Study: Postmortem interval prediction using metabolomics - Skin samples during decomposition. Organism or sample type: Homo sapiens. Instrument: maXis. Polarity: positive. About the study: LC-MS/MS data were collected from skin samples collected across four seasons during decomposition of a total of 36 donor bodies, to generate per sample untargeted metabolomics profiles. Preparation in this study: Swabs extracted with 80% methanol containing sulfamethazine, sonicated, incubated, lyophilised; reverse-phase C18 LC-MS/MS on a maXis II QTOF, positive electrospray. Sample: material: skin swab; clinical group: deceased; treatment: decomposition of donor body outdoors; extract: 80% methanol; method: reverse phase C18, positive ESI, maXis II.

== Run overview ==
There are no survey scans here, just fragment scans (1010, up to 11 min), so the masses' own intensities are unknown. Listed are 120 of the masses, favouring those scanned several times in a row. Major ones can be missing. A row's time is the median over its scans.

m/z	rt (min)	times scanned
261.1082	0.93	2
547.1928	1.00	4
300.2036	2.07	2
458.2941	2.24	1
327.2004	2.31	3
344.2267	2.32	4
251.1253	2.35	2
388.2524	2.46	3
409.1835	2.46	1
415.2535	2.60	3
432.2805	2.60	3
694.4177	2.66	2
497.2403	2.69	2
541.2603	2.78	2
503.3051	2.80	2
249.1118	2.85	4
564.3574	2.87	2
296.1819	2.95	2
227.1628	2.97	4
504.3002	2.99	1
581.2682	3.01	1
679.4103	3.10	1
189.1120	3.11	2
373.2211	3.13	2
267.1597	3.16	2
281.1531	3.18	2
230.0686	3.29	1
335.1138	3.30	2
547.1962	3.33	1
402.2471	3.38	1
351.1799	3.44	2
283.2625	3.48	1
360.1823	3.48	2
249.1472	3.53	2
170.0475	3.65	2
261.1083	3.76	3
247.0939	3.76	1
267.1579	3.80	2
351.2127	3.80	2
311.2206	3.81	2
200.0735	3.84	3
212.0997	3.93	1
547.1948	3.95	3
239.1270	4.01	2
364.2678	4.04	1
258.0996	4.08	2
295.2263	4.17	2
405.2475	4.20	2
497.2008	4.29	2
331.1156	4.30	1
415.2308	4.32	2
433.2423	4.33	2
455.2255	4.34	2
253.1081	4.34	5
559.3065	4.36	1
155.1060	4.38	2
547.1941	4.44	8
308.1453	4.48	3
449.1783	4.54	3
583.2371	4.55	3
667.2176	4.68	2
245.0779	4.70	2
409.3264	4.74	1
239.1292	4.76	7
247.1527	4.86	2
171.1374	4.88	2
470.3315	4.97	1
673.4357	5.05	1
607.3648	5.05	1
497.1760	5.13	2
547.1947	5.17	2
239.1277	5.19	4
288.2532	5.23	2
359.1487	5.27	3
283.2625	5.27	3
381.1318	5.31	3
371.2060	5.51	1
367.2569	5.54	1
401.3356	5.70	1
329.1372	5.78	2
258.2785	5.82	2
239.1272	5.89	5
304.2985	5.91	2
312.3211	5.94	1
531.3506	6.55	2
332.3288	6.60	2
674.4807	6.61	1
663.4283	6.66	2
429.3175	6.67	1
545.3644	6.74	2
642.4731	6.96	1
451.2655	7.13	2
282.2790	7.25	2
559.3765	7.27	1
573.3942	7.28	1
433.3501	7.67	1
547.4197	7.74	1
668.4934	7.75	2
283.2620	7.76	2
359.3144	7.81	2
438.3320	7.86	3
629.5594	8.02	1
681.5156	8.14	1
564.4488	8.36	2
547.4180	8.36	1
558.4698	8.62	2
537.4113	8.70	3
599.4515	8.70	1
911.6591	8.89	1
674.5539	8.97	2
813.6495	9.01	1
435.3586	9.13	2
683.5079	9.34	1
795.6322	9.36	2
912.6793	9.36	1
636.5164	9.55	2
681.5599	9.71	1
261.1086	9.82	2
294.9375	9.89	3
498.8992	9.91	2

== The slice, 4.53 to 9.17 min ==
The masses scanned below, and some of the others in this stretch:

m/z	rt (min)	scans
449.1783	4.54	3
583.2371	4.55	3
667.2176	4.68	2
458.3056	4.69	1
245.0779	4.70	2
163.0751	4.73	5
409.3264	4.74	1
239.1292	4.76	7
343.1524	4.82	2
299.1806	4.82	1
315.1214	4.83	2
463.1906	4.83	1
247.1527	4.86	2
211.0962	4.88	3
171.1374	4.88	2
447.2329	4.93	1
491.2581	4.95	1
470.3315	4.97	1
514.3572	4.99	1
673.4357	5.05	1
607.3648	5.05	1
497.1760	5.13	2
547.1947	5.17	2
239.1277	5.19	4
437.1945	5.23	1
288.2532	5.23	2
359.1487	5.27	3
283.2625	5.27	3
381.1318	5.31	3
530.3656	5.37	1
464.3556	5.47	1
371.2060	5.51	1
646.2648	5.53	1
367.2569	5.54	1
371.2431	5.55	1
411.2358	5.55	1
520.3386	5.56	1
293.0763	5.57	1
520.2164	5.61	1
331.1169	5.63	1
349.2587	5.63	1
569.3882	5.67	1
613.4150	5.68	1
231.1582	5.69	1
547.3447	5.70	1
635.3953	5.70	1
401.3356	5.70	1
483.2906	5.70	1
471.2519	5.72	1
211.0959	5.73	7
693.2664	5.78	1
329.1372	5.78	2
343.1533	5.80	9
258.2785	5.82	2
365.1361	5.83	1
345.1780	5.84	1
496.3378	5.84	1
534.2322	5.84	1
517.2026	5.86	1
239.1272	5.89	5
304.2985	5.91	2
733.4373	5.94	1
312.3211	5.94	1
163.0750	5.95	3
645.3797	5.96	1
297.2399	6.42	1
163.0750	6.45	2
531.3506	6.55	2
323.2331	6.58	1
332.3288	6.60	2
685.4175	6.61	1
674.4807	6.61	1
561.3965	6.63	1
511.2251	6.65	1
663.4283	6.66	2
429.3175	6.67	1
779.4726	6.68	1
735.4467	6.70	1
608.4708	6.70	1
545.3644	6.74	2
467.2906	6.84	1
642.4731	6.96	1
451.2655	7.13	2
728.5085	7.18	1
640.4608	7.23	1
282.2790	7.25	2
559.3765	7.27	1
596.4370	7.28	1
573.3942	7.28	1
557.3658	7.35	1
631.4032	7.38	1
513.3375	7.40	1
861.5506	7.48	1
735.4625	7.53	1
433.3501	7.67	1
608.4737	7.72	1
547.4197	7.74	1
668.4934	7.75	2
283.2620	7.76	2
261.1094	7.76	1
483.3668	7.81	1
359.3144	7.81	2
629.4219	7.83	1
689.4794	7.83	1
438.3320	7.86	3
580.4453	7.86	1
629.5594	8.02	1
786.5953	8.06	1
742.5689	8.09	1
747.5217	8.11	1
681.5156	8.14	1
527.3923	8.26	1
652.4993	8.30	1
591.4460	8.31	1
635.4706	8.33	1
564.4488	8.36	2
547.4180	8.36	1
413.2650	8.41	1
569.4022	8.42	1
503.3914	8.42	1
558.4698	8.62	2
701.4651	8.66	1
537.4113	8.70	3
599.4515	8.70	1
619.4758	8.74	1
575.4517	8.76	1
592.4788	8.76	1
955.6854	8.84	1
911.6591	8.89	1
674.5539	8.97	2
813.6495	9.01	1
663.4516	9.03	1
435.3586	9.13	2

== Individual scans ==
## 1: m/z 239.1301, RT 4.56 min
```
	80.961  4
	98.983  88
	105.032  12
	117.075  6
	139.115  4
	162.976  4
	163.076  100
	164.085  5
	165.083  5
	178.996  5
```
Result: C13H19O4+; most likely C13H18O4 as [M+H]+. No structure assigned. A better scan would help confirm this. Confidence 0.73.
Assigned peaks:
- 105.032: C7H5O+
- 163.076: C10H11O2+ loss of C3H8O2
Possible structures for C13H18O4 [M+H]+ (probability):
- 0.10 1-(2-hydroxypropoxy)propan-2-yl benzoate, CC(O)COCC(C)OC(=O)c1ccccc1
- 0.05 1-(1-hydroxypropan-2-yloxy)propan-2-yl benzoate, CC(CO)OCC(C)OC(=O)c1ccccc1
- 0.85 something else

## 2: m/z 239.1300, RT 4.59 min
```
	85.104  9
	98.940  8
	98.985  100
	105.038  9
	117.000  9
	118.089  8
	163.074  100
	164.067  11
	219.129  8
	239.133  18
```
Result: Best ion formula, uncertain: C13H19O4+. A better scan would help confirm this.

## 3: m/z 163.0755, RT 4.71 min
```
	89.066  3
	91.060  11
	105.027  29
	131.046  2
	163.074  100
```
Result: Best ion formula, uncertain: C10H11O2+. A better scan would help confirm this.

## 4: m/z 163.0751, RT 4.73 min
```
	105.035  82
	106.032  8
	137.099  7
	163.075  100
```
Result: Ion formula C10H11O2+; adduct and structure open. A better scan would help confirm this.

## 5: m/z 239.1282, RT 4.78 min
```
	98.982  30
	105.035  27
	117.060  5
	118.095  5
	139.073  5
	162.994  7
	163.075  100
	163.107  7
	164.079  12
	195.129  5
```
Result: C13H19O4+; most likely C13H18O4 as [M+H]+. No structure assigned. Confidence 0.92. Class: Benzene and substituted derivatives. A better scan would help confirm this.
Assigned peaks:
- 105.035: C7H5O+
- 163.075: C10H11O2+ loss of C3H8O2
Possible structures for C13H18O4 [M+H]+ (probability):
- 0.17 1-(2-hydroxypropoxy)propan-2-yl benzoate, CC(O)COCC(C)OC(=O)c1ccccc1
- 0.08 1-(1-hydroxypropan-2-yloxy)propan-2-yl benzoate, CC(CO)OCC(C)OC(=O)c1ccccc1
- 0.08 2-(2-hydroxypropoxy)propyl benzoate, CC(O)COC(C)COC(=O)c1ccccc1
- 0.05 3-(3-hydroxypropoxy)propyl benzoate, O=C(OCCCOCCCO)c1ccccc1
- 0.04 2-(1-hydroxypropan-2-yloxy)propyl benzoate, CC(CO)OC(C)COC(=O)c1ccccc1
- 0.58 something else

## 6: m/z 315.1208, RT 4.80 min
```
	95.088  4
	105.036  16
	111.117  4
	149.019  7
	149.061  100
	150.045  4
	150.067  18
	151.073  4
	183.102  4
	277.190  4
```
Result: [M+H]+ of C18H18O5, probably Diethylene glycol dibenzoate, O=C(OCCOCCOC(=O)c1ccccc1)c1ccccc1. A better scan would help confirm this. Confidence 0.87.
Assigned peaks:
- 149.061: C9H9O2+
Possible structures for C18H18O5 [M+H]+ (probability):
- 0.87 Diethylene glycol dibenzoate, O=C(OCCOCCOC(=O)c1ccccc1)c1ccccc1
- 0.13 something else

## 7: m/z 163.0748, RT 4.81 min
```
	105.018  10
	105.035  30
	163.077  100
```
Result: Ion formula C10H11O2+; adduct and structure open. A better scan would help confirm this. Confidence 0.97.
Assigned peaks:
- 105.035: C7H5O+ loss of C3H6O
- 163.077: precursor
Possible structures (probability):
- 0.21 Benzoylacetone, CC(=O)CC(=O)c1ccccc1 as [M+H]+
- 0.09 Allyl benzoate, C=CCOC(=O)c1ccccc1 as [M+H]+
- 0.08 3-hydroxypropyl benzoate, O=C(OCCCO)c1ccccc1 as [M+H-H2O]+
- 0.62 something else

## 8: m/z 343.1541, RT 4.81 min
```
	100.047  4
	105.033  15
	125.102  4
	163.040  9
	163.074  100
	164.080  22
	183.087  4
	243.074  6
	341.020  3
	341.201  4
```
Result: Tentatively Di(propylene glycol) dibenzoate, CC(COCC(C)OC(=O)c1ccccc1)OC(=O)c1ccccc1 (C20H22O5, [M+H]+). A better scan would help confirm this. Confidence 0.55.
Assigned peaks:
- 105.033: C7H5O+
- 163.040: C9H7O3+
- 163.074: C10H11O2+
Possible structures for C20H22O5 [M+H]+ (probability):
- 0.55 Di(propylene glycol) dibenzoate, CC(COCC(C)OC(=O)c1ccccc1)OC(=O)c1ccccc1
- 0.07 2-(2-benzoyloxypropoxy)propyl benzoate, CC(COC(=O)c1ccccc1)OCC(C)OC(=O)c1ccccc1
- 0.06 3-(3-benzoyloxypropoxy)propyl benzoate, O=C(OCCCOCCCOC(=O)c1ccccc1)c1ccccc1
- 0.32 something else

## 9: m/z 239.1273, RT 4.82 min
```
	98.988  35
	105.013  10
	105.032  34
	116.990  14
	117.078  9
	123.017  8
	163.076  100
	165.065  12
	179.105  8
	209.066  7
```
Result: C13H19O4+; most likely C13H18O4 as [M+H]+. No structure assigned. Confidence 0.93. Class: Benzene and substituted derivatives. A better scan would help confirm this.
Assigned peaks:
- 105.032: C7H5O+
- 163.076: C10H11O2+ loss of C3H8O2

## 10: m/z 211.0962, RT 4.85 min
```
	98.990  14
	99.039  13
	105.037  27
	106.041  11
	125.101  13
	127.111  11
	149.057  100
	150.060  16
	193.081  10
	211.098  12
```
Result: Ion formula C11H15O4+; adduct and structure open. A better scan would help confirm this. Some main peaks are unassigned, so the spectrum may be mixed.

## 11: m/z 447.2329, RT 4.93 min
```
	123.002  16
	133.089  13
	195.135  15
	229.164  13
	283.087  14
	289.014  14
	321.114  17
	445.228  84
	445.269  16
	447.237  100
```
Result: Unassigned.

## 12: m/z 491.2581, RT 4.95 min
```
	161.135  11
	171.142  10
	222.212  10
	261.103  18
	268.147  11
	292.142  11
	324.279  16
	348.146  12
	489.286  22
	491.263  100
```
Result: Best ion formula, uncertain: C22H44KO9+. This ion alone may not settle the call.

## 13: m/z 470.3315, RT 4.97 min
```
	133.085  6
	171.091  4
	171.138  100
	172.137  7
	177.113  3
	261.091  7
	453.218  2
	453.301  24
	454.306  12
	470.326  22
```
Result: C22H48NO9+; most likely C22H44O9 as [M+NH4]+. No structure assigned. Confidence 0.96. Class: Fatty Acyls.
Assigned peaks:
- 133.085: C6H13O3+
- 171.138: C10H19O2+
Possible structures for C22H44O9 [M+NH4]+ (probability):
- 0.49 CCCCCCCC(=O)OCCOCCOCCOCCOCCOCCOCCO
- 0.25 CCCCC(CC)C(=O)OCCOCCOCCOCCOCCOCCOCCO
- 0.26 something else

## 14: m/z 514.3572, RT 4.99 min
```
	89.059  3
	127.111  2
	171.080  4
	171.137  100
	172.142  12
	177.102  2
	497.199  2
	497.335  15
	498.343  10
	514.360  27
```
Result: C24H52NO10+; most likely C24H48O10 as [M+NH4]+. No structure assigned. Confidence 0.96. Class: Fatty Acyls.
Assigned peaks:
- 171.137: C10H19O2+
- 497.335: C24H49O10+ loss of NH3
- 514.360: precursor
Possible structures for C24H48O10 [M+NH4]+ (probability):
- 0.42 CCCCCCCC(=O)OCCOCCOCCOCCOCCOCCOCCOCCO
- 0.23 CCCCC(CC)C(=O)OCCOCCOCCOCCOCCOCCOCCOCCO
- 0.35 something else

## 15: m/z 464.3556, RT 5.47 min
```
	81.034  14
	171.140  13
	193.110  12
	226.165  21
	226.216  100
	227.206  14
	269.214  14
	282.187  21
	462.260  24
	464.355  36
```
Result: Ion formula C24H50NO7+; adduct and structure open. A better scan would help confirm this.

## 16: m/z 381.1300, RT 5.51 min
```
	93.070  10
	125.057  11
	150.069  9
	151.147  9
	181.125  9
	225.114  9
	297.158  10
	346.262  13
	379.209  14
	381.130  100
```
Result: Best ion formula, uncertain: C20H22NaO6+. This ion alone may not settle the call.

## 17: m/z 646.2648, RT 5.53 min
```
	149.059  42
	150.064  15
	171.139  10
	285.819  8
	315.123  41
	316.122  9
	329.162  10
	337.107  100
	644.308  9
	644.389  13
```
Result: Tentatively Diethylene glycol dibenzoate, O=C(OCCOCCOC(=O)c1ccccc1)c1ccccc1 (C18H18O5, [2M+NH4]+). This ion alone may not settle the call. Confidence 0.70.
Assigned peaks:
- 149.059: C9H9O2+
- 171.139: C10H19O2+
- 315.123: C18H19O5+
- 316.122: C10H22NO10+
- 337.107: C20H17O5+

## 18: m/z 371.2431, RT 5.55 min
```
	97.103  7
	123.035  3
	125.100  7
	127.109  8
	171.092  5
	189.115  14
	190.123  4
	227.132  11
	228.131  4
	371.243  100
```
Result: Low-mass fragments fit 97.103 C7H13+.

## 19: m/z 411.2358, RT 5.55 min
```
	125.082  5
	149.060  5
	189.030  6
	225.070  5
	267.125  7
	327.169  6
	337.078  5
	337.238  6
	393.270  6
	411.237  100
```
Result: Ion formula C20H36NaO7+; adduct and structure open. This ion alone may not settle the call.

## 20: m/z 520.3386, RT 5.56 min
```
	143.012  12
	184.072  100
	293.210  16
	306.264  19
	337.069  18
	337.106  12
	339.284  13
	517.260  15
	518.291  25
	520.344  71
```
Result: Best ion formula, uncertain: C26H51NO7P+. Confidence 0.59. Class: Glycerophospholipids.
Assigned peaks:
- 184.072: C5H15NO4P+
- 293.210: C18H29O3+
- 306.264: C16H36NO4+
- 520.344: precursor

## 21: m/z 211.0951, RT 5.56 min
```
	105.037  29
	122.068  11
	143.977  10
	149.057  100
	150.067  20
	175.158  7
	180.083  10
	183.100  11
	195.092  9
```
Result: Ion formula C11H15O4+; adduct and structure open. A better scan would help confirm this. Some main peaks are unassigned, so the spectrum may be mixed.

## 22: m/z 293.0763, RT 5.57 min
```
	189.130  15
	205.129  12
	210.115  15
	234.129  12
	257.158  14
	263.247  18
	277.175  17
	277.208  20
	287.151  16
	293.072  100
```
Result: No annotation.

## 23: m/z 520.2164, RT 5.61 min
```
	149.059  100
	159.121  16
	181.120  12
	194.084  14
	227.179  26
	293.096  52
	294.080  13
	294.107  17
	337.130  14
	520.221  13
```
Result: C26H34NO10+; most likely C26H30O10 as [M+NH4]+. No structure assigned. Confidence 0.90. Class: Benzene and substituted derivatives. A better scan would help confirm this.
Assigned peaks:
- 149.059: C9H9O2+
- 227.179: C17H23+
- 294.080: C10H16NO9+
- 337.130: C17H21O7+
- 520.221: precursor
Possible structures for C26H30O10 [M+NH4]+ (probability):
- 0.21 O=C(CCC(=O)OCCOCCOC(=O)c1ccccc1)OCCOCCOC(=O)c1ccccc1 (in silico)
- 0.79 something else

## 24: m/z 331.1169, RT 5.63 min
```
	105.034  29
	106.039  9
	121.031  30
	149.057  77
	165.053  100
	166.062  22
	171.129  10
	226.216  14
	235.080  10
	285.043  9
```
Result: C18H19O6+; most likely C18H18O6 as [M+H]+. No structure assigned. Confidence 0.92. Class: Benzene and substituted derivatives. A better scan would help confirm this.
Assigned peaks:
- 105.034: C7H5O+
- 165.053: C9H9O3+
Possible structures for C18H18O6 [M+H]+ (probability):
- 0.07 O=C(OCCOCCOC(=O)c1ccc(O)cc1)c1ccccc1 (in silico)
- 0.04 O=C(OCCOCCOC(=O)c1ccccc1O)c1ccccc1 (in silico)
- 0.89 something else

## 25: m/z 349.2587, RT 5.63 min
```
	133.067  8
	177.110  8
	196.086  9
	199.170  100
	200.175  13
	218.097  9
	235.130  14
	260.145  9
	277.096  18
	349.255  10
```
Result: Candidate ion formulas, none certain: C18H37O6+, score 0.12.

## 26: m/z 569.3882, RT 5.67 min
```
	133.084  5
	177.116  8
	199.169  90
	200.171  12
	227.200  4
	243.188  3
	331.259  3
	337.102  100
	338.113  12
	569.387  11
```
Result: Best ion formula, uncertain: C28H57O11+. A better scan would help confirm this. Some main peaks are unassigned, so the spectrum may be mixed.

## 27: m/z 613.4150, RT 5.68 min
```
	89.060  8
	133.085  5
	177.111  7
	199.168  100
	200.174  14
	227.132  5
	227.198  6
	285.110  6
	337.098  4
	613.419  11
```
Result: Tentatively CCCCCCCCCC(=O)OCCOCCOCCOCCOCCOCCOCCOCCOCCOCCO (C30H60O12, [M+H]+). Confidence 0.64. Class: Fatty Acyls.
Assigned peaks:
- 89.060: C4H9O2+
- 133.085: C6H13O3+
- 177.111: C8H17O4+
- 199.168: C12H23O2+
- 227.198: C14H27O2+
- 285.110: C17H17O4+
- 613.419: precursor
Possible structures for C30H60O12 [M+H]+ (probability):
- 0.64 CCCCCCCCCC(=O)OCCOCCOCCOCCOCCOCCOCCOCCOCCOCCO
- 0.36 something else

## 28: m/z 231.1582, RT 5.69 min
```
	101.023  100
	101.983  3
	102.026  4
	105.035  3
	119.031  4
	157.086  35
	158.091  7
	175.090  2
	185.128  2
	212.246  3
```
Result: [M+H]+ of C12H22O4, probably Dibutyl succinate, CCCCOC(=O)CCC(=O)OCCCC. Confidence 0.81. Class: Fatty Acyls.
Assigned peaks:
- 101.023: C4H5O3+
- 157.086: C8H13O3+ loss of C4H10O
Possible structures for C12H22O4 [M+H]+ (probability):
- 0.81 Dibutyl succinate, CCCCOC(=O)CCC(=O)OCCCC
- 0.19 something else

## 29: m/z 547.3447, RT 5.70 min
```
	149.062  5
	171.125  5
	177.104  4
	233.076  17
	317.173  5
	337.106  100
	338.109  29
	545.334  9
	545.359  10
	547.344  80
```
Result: Best ion formula, uncertain: C26H52NaO10+. This ion alone may not settle the call. Some main peaks are unassigned, so the spectrum may be mixed.

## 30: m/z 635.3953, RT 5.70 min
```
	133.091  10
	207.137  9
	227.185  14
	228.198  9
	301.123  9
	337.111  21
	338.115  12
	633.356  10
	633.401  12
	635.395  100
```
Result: Elutes with scan 27, and together they fit one molecule, C30H60O12, as [M+H]+ there and [M+Na]+ here. The ion is then C30H60NaO12+.

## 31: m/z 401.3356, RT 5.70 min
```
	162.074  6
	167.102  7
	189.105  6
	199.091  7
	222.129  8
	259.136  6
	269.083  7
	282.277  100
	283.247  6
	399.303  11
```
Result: Candidate ion formulas, none certain: C22H45N2O4+, score 0.11.

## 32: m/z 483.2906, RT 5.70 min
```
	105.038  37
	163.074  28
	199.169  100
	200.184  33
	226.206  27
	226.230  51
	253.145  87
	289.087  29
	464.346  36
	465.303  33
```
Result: Comes out with scan 28, and the two masses fit one molecule, C12H22O4, as [M+H]+ there and [2M+Na]+ here. The ion is then C24H44NaO8+.

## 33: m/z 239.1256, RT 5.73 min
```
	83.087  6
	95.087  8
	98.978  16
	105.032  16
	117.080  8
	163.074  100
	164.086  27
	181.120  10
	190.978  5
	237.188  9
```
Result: C13H19O4+; most likely C13H18O4 as [M+H]+. No structure assigned. Confidence 0.92. Class: Benzene and substituted derivatives. A better scan would help confirm this.
Assigned peaks:
- 83.087: C6H11+
- 95.087: C7H11+
- 163.074: C10H11O2+ loss of C3H8O2

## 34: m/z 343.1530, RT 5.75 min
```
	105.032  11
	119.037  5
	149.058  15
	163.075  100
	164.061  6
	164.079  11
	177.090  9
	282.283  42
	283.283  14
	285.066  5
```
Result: Tentatively Di(propylene glycol) dibenzoate, CC(COCC(C)OC(=O)c1ccccc1)OC(=O)c1ccccc1 (C20H22O5, [M+H]+). Confidence 0.60.
Assigned peaks:
- 163.075: C10H11O2+
- 177.090: C11H13O2+
Possible structures for C20H22O5 [M+H]+ (probability):
- 0.60 Di(propylene glycol) dibenzoate, CC(COCC(C)OC(=O)c1ccccc1)OC(=O)c1ccccc1
- 0.40 something else

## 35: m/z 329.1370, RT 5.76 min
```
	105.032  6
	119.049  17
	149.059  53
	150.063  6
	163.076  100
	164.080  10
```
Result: Tentatively 2-(2-benzoyloxyethoxy)ethyl 4-methylbenzoate, Cc1ccc(C(=O)OCCOCCOC(=O)c2ccccc2)cc1 (C19H20O5, [M+H]+). Confidence 0.62. Class: Benzene and substituted derivatives.
Assigned peaks:
- 105.032: C7H5O+
- 119.049: C8H7O+
- 149.059: C9H9O2+
- 163.076: C10H11O2+
Possible structures for C19H20O5 [M+H]+ (probability):
- 0.62 2-(2-benzoyloxyethoxy)ethyl 4-methylbenzoate, Cc1ccc(C(=O)OCCOCCOC(=O)c2ccccc2)cc1
- 0.38 something else

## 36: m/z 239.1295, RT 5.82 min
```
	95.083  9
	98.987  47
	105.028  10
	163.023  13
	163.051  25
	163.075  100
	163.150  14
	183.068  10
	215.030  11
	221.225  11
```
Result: Ion formula C13H19O4+; adduct and structure open. A better scan would help confirm this.

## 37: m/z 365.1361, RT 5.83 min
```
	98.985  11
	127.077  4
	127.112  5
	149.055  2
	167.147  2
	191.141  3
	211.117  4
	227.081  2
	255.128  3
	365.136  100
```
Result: Ion formula C20H22NaO5+; adduct and structure open. This ion alone may not settle the call.

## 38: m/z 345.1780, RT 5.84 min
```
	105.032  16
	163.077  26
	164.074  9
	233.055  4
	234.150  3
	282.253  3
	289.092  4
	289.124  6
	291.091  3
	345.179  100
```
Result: Best ion formula, uncertain: C19H25N2O4+. A better scan would help confirm this. Confidence 0.80.
Assigned peaks:
- 105.032: C7H5O+
- 163.077: C10H11O2+
- 233.055: C11H9N2O4+
- 234.150: C14H20NO2+
- 345.179: precursor

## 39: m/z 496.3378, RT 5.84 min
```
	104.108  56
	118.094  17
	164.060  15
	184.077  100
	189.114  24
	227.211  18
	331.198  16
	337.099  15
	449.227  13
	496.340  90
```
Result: Best ion formula, uncertain: C24H51NO7P+. Confidence 0.86. Class: Glycerophospholipids.
Assigned peaks:
- 104.108: C5H14NO+
- 184.077: C12H10NO+
- 189.114: C9H17O4+
- 496.340: precursor

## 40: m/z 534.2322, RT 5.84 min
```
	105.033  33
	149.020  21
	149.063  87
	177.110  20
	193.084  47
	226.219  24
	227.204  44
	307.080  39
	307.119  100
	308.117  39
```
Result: Ion formula C27H36NO10+; adduct and structure open. A better scan would help confirm this.

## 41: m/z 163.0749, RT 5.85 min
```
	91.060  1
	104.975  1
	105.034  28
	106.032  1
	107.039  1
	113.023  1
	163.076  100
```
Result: Ion formula C10H11O2+; adduct and structure open. Confidence 1.00.
Assigned peaks:
- 105.034: C7H5O+ loss of C3H6O
- 163.076: precursor
Possible structures (probability):
- 0.38 Allyl benzoate, C=CCOC(=O)c1ccccc1 as [M+H]+
- 0.11 Benzoylacetone, CC(=O)CC(=O)c1ccccc1 as [M+H]+
- 0.06 3-hydroxypropyl benzoate, O=C(OCCCO)c1ccccc1 as [M+H-H2O]+
- 0.45 something else

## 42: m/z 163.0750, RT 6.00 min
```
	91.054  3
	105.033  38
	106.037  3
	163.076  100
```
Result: Ion formula C10H11O2+; adduct and structure open. Confidence 1.00.
Assigned peaks:
- 91.054: C7H7+ loss of C3H4O2
- 105.033: C7H5O+ loss of C3H6O
- 163.076: precursor
Possible structures (probability):
- 0.38 Allyl benzoate, C=CCOC(=O)c1ccccc1 as [M+H]+
- 0.11 Benzoylacetone, CC(=O)CC(=O)c1ccccc1 as [M+H]+
- 0.06 3-hydroxypropyl benzoate, O=C(OCCCO)c1ccccc1 as [M+H-H2O]+
- 0.45 something else

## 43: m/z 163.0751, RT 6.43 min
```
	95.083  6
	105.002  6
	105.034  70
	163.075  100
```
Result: Ion formula C10H11O2+; adduct and structure open. Possibly formed in the source. Confidence 0.94.
Assigned peaks:
- 105.034: C7H5O+ loss of C3H6O
- 163.075: precursor

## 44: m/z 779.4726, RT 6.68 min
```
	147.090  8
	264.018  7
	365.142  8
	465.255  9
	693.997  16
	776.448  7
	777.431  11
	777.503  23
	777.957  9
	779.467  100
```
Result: Unknown.

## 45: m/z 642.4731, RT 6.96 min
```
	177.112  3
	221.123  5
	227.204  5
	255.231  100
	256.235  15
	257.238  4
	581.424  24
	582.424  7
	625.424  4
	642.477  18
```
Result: [M+NH4]+ of C32H64O11; a weak lead is CCCCCCCCCCCCCC(=O)OCCOCCOCCOCCOCCOCCOCCOCCOCCO or something close to it. A better scan would help confirm this. Confidence 0.66.
Assigned peaks:
- 255.231: C16H31O2+
- 581.424: C30H61O10+ loss of C2H7NO
- 642.477: precursor

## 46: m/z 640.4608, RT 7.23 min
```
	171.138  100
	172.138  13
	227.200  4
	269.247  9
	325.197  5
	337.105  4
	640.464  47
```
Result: C32H66NO11+; most likely C32H62O11 as [M+NH4]+. No structure assigned. Confidence 0.94. Class: Fatty Acyls.
Assigned peaks:
- 171.138: C10H19O2+
- 269.247: C17H33O2+
- 325.197: C25H25+
- 640.464: precursor
Possible structures for C32H62O11 [M+NH4]+ (probability):
- 0.49 CCCCCCCC(=O)OCCOCCOCCOCCOCCOCCOCCOCCOC(=O)CCCCCCC
- 0.05 CCCCCCCC(=O)OCCOCCOCCOCCOCCOCCOCCOCCOC(=O)C(CC)CCCC
- 0.46 something else

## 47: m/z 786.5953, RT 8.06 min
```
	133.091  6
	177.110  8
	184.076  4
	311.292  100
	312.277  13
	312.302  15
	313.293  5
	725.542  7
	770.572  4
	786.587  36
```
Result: [M+NH4]+ of C40H80O13; a weak lead is CCCCCCCCCCCCCCCCCC(=O)OCCOCCOCCOCCOCCOCCOCCOCCOCCOCCOCCO or something close to it. Confidence 0.62.
Assigned peaks:
- 311.292: C20H39O2+
- 725.542: C38H77O12+ loss of C2H7NO
- 786.587: precursor

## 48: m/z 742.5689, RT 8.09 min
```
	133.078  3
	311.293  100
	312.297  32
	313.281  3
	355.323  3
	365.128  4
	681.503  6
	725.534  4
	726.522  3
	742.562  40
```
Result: [M+NH4]+ of C38H76O12; a weak lead is CCCCCCCCCCCCCCCCCC(=O)OCCOCCOCCOCCOCCOCCOCCOCCOCCOCCO or something close to it. Confidence 0.65. Class: Fatty Acyls.
Assigned peaks:
- 311.293: C20H39O2+
- 742.562: precursor

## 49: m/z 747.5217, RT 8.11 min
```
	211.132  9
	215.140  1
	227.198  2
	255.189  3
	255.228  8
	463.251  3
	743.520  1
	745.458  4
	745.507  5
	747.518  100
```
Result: Elutes with scan 48, and together they fit one molecule, C38H76O12, as [M+NH4]+ there and [M+Na]+ here. The ion is then C38H76NaO12+.

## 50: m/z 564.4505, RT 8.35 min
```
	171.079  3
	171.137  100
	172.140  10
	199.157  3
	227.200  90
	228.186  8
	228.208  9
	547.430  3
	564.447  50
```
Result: Likely CCCCCCCCCCCC(=O)OCCOCCOCCOCCOCCOC(=O)CCCCCCC or a close isomer (C30H58O8, [M+NH4]+). Confidence 0.70.
Assigned peaks:
- 171.137: C10H19O2+
- 227.200: C14H27O2+
- 564.447: precursor

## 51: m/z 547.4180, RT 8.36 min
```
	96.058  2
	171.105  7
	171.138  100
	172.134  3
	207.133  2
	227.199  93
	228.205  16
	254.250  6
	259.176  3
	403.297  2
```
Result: Comes out with scan 50, and the two masses fit one molecule, C30H58O8, as [M+NH4]+ there and [M+H]+ here. So this ion is probably C30H59O8+.
Assigned peaks:
- 171.138: C10H19O2+
- 227.199: C14H27O2+

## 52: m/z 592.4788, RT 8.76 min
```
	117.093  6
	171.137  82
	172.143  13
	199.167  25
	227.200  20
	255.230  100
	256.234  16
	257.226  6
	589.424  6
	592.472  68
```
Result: C32H66NO8+; most likely C32H62O8 as [M+NH4]+. No structure assigned. Confidence 0.91.
Assigned peaks:
- 117.093: C6H13O2+
- 171.137: C10H19O2+
- 227.200: C14H27O2+
- 255.230: C16H31O2+
- 257.226: C19H29+
- 592.472: precursor
Possible structures for C32H62O8 [M+NH4]+ (probability):
- 0.20 CCCCCCCCCCCCCC(=O)OCCOCCOCCOCCOCCOC(=O)CCCCCCC (in silico)
- 0.04 CCCCCCCCCCCC(=O)OCCOCCOCCOCCOCCOC(=O)CCCCCCCCC
- 0.76 something else

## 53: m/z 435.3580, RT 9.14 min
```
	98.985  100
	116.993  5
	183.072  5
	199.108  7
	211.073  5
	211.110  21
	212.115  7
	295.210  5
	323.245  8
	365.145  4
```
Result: C24H52O4P+; most likely C24H51O4P as [M+H]+. No structure assigned. Confidence 0.91. Class: Organic phosphoric acids and derivatives.
Assigned peaks:
- 98.985: H4O4P+
- 199.108: C7H20O4P+

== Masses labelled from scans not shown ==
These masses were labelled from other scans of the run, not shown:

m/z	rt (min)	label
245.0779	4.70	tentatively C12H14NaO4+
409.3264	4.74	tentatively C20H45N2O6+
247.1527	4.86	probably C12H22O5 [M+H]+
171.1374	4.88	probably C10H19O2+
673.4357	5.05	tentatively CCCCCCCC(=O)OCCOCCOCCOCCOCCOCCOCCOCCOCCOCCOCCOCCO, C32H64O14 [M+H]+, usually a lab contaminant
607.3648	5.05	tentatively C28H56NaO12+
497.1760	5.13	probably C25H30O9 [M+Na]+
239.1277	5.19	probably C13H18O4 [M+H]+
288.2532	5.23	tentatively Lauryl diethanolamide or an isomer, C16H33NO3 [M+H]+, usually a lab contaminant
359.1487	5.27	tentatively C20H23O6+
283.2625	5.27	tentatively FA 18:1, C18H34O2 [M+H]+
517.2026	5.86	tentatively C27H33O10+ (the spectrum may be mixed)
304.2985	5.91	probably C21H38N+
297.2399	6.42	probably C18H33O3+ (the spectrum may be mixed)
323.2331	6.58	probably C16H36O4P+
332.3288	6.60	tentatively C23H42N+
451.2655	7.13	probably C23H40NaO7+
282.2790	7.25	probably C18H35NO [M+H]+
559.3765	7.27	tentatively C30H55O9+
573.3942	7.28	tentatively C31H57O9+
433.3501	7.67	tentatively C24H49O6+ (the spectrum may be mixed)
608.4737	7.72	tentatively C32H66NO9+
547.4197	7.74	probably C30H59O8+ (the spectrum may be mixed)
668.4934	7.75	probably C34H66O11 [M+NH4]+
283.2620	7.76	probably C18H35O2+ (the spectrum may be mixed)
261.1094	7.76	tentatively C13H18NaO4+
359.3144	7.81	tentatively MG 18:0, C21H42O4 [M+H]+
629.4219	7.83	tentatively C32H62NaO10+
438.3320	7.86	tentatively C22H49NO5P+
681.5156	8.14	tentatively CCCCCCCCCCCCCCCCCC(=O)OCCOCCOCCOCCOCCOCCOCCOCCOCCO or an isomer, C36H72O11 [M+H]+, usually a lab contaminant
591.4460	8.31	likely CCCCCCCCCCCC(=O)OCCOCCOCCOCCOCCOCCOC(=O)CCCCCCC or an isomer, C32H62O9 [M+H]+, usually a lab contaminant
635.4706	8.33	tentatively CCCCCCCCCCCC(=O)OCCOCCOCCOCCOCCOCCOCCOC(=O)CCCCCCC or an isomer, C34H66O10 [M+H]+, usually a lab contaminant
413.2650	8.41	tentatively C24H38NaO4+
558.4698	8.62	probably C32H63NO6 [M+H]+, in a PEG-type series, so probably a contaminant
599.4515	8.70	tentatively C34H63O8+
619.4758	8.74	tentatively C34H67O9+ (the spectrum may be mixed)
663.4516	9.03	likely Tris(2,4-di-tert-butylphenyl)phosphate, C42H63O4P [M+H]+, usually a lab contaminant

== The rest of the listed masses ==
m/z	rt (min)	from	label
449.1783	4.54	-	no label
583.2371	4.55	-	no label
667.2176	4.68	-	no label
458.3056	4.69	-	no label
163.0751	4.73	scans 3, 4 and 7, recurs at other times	tentatively C10H11O2+ (perhaps background, or a peak's tail)
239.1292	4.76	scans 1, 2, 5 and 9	probably C13H18O4 [M+H]+
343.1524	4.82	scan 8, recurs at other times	tentatively Di(propylene glycol) dibenzoate, C20H22O5 [M+H]+, usually a lab contaminant (perhaps background, or a peak's tail)
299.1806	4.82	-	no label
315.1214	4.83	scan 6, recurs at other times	likely Diethylene glycol dibenzoate, C18H18O5 [M+H]+, usually a lab contaminant (perhaps background, or a peak's tail)
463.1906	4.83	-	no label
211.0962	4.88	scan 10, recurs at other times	probably C11H15O4+ (the spectrum may be mixed) (perhaps background, or a peak's tail)
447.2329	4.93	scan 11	no label
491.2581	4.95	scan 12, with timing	probably [M+K]+ of the molecule that gives 470.3315 (C22H44O9)
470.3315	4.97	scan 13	probably C22H44O9 [M+NH4]+
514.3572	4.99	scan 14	probably C24H48O10 [M+NH4]+
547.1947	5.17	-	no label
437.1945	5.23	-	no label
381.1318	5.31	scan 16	tentatively C20H22NaO6+
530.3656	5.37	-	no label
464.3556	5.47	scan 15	probably C24H50NO7+
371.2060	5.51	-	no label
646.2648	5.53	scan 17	tentatively Diethylene glycol dibenzoate, C18H18O5 [2M+NH4]+, usually a lab contaminant
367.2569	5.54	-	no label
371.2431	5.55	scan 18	no label
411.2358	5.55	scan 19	probably C20H36NaO7+
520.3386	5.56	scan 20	tentatively C26H51NO7P+
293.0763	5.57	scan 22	no label
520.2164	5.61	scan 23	probably C26H30O10 [M+NH4]+
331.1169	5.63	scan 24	probably C18H18O6 [M+H]+
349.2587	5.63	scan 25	no label
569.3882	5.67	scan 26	tentatively C28H57O11+ (the spectrum may be mixed)
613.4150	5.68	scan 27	tentatively CCCCCCCCCC(=O)OCCOCCOCCOCCOCCOCCOCCOCCOCCOCCO, C30H60O12 [M+H]+, usually a lab contaminant
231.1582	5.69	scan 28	likely Dibutyl succinate, C12H22O4 [M+H]+, usually a lab contaminant
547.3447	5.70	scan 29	tentatively C26H52NaO10+ (the spectrum may be mixed)
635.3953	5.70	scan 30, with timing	probably [M+Na]+ of the molecule that gives 613.4150 (C30H60O12), usually a lab contaminant
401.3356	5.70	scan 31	no label
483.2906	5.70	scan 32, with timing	probably [2M+Na]+ of the molecule that gives 231.1582 (likely Dibutyl succinate), usually a lab contaminant
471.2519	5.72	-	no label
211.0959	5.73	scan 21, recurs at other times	probably C11H15O4+ (the spectrum may be mixed) (perhaps background, or a peak's tail)
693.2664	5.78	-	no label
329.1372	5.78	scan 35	tentatively 2-(2-benzoyloxyethoxy)ethyl 4-methylbenzoate, C19H20O5 [M+H]+, usually a lab contaminant
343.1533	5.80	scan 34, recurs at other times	tentatively Di(propylene glycol) dibenzoate, C20H22O5 [M+H]+, usually a lab contaminant (perhaps background, or a peak's tail)
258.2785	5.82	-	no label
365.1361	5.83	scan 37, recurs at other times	probably C20H22NaO5+ (perhaps background, or a peak's tail)
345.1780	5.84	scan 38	tentatively C19H25N2O4+
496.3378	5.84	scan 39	tentatively C24H51NO7P+
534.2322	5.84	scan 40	probably C27H36NO10+
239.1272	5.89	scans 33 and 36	probably C13H18O4 [M+H]+
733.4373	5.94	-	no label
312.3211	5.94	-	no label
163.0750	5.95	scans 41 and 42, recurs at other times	C10H11O2+ (perhaps background, or a peak's tail)
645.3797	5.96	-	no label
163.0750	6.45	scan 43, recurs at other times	C10H11O2+ (perhaps background, or a peak's tail)
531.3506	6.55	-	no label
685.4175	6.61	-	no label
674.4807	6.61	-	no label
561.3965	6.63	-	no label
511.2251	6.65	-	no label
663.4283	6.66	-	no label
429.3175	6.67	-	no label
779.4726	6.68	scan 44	no label
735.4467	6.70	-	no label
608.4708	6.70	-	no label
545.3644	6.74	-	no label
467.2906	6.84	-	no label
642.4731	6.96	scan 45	tentatively CCCCCCCCCCCCCC(=O)OCCOCCOCCOCCOCCOCCOCCOCCOCCO or an isomer, C32H64O11 [M+NH4]+, usually a lab contaminant
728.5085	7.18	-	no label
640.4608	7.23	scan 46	probably C32H62O11 [M+NH4]+
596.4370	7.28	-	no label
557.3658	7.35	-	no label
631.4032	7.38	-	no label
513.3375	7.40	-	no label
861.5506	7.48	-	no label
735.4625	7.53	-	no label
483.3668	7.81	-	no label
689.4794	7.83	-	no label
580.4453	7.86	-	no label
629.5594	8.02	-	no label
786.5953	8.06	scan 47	tentatively CCCCCCCCCCCCCCCCCC(=O)OCCOCCOCCOCCOCCOCCOCCOCCOCCOCCOCCO or an isomer, C40H80O13 [M+NH4]+, usually a lab contaminant
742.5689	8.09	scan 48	tentatively CCCCCCCCCCCCCCCCCC(=O)OCCOCCOCCOCCOCCOCCOCCOCCOCCOCCO or an isomer, C38H76O12 [M+NH4]+, usually a lab contaminant
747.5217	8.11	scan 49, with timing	probably [M+Na]+ of the molecule that gives 742.5689 (C38H76O12), usually a lab contaminant
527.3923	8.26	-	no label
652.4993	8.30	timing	probably [M+NH4]+ of the molecule that gives 635.4706 (C34H66O10), usually a lab contaminant
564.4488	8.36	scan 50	likely CCCCCCCCCCCC(=O)OCCOCCOCCOCCOCCOC(=O)CCCCCCC or an isomer, C30H58O8 [M+NH4]+, usually a lab contaminant
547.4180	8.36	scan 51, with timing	probably [M+H]+ of the molecule that gives 564.4488 (likely CCCCCCCCCCCC(=O)OCCOCCOCCOCCOCCOC(=O)CCCCCCC or an isomer), usually a lab contaminant
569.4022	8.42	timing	probably [M+Na]+ of the molecule that gives 564.4488 (likely CCCCCCCCCCCC(=O)OCCOCCOCCOCCOCCOC(=O)CCCCCCC or an isomer), usually a lab contaminant
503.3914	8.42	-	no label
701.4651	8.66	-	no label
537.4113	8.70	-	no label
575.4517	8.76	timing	probably [M+H]+ of the molecule that gives 592.4788 (C32H62O8)
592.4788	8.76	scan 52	probably C32H62O8 [M+NH4]+
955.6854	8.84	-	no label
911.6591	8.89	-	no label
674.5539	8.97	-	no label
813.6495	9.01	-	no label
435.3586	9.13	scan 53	probably C24H51O4P [M+H]+

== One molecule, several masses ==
- At 4.97 min, 2 masses probably come from one molecule, C22H44O9: 470.3315 [M+NH4]+ and 491.2581 [M+K]+.
- At 5.68 min, 2 masses probably come from one molecule, tentatively CCCCCCCCCC(=O)OCCOCCOCCOCCOCCOCCOCCOCCOCCOCCO (C30H60O12), usually a lab contaminant: 613.4150 [M+H]+ and 635.3953 [M+Na]+.
- At 5.69 min, 2 masses probably come from one molecule, likely Dibutyl succinate (C12H22O4), usually a lab contaminant: 231.1582 [M+H]+ and 483.2906 [2M+Na]+.
- At 8.09 min, 2 masses probably come from one molecule, tentatively CCCCCCCCCCCCCCCCCC(=O)OCCOCCOCCOCCOCCOCCOCCOCCOCCOCCO or an isomer (C38H76O12), usually a lab contaminant: 742.5689 [M+NH4]+ and 747.5217 [M+Na]+.
- At 8.33 min, 2 masses probably come from one molecule, tentatively CCCCCCCCCCCC(=O)OCCOCCOCCOCCOCCOCCOCCOC(=O)CCCCCCC or an isomer (C34H66O10), usually a lab contaminant: 635.4706 [M+H]+ and 652.4993 [M+NH4]+.
- At 8.36 min, 3 masses probably come from one molecule, likely CCCCCCCCCCCC(=O)OCCOCCOCCOCCOCCOC(=O)CCCCCCC or an isomer (C30H58O8), usually a lab contaminant: 564.4488 [M+NH4]+, 547.4180 [M+H]+ and 569.4022 [M+Na]+.
- At 8.76 min, 2 masses probably come from one molecule, C32H62O8: 592.4788 [M+NH4]+ and 575.4517 [M+H]+.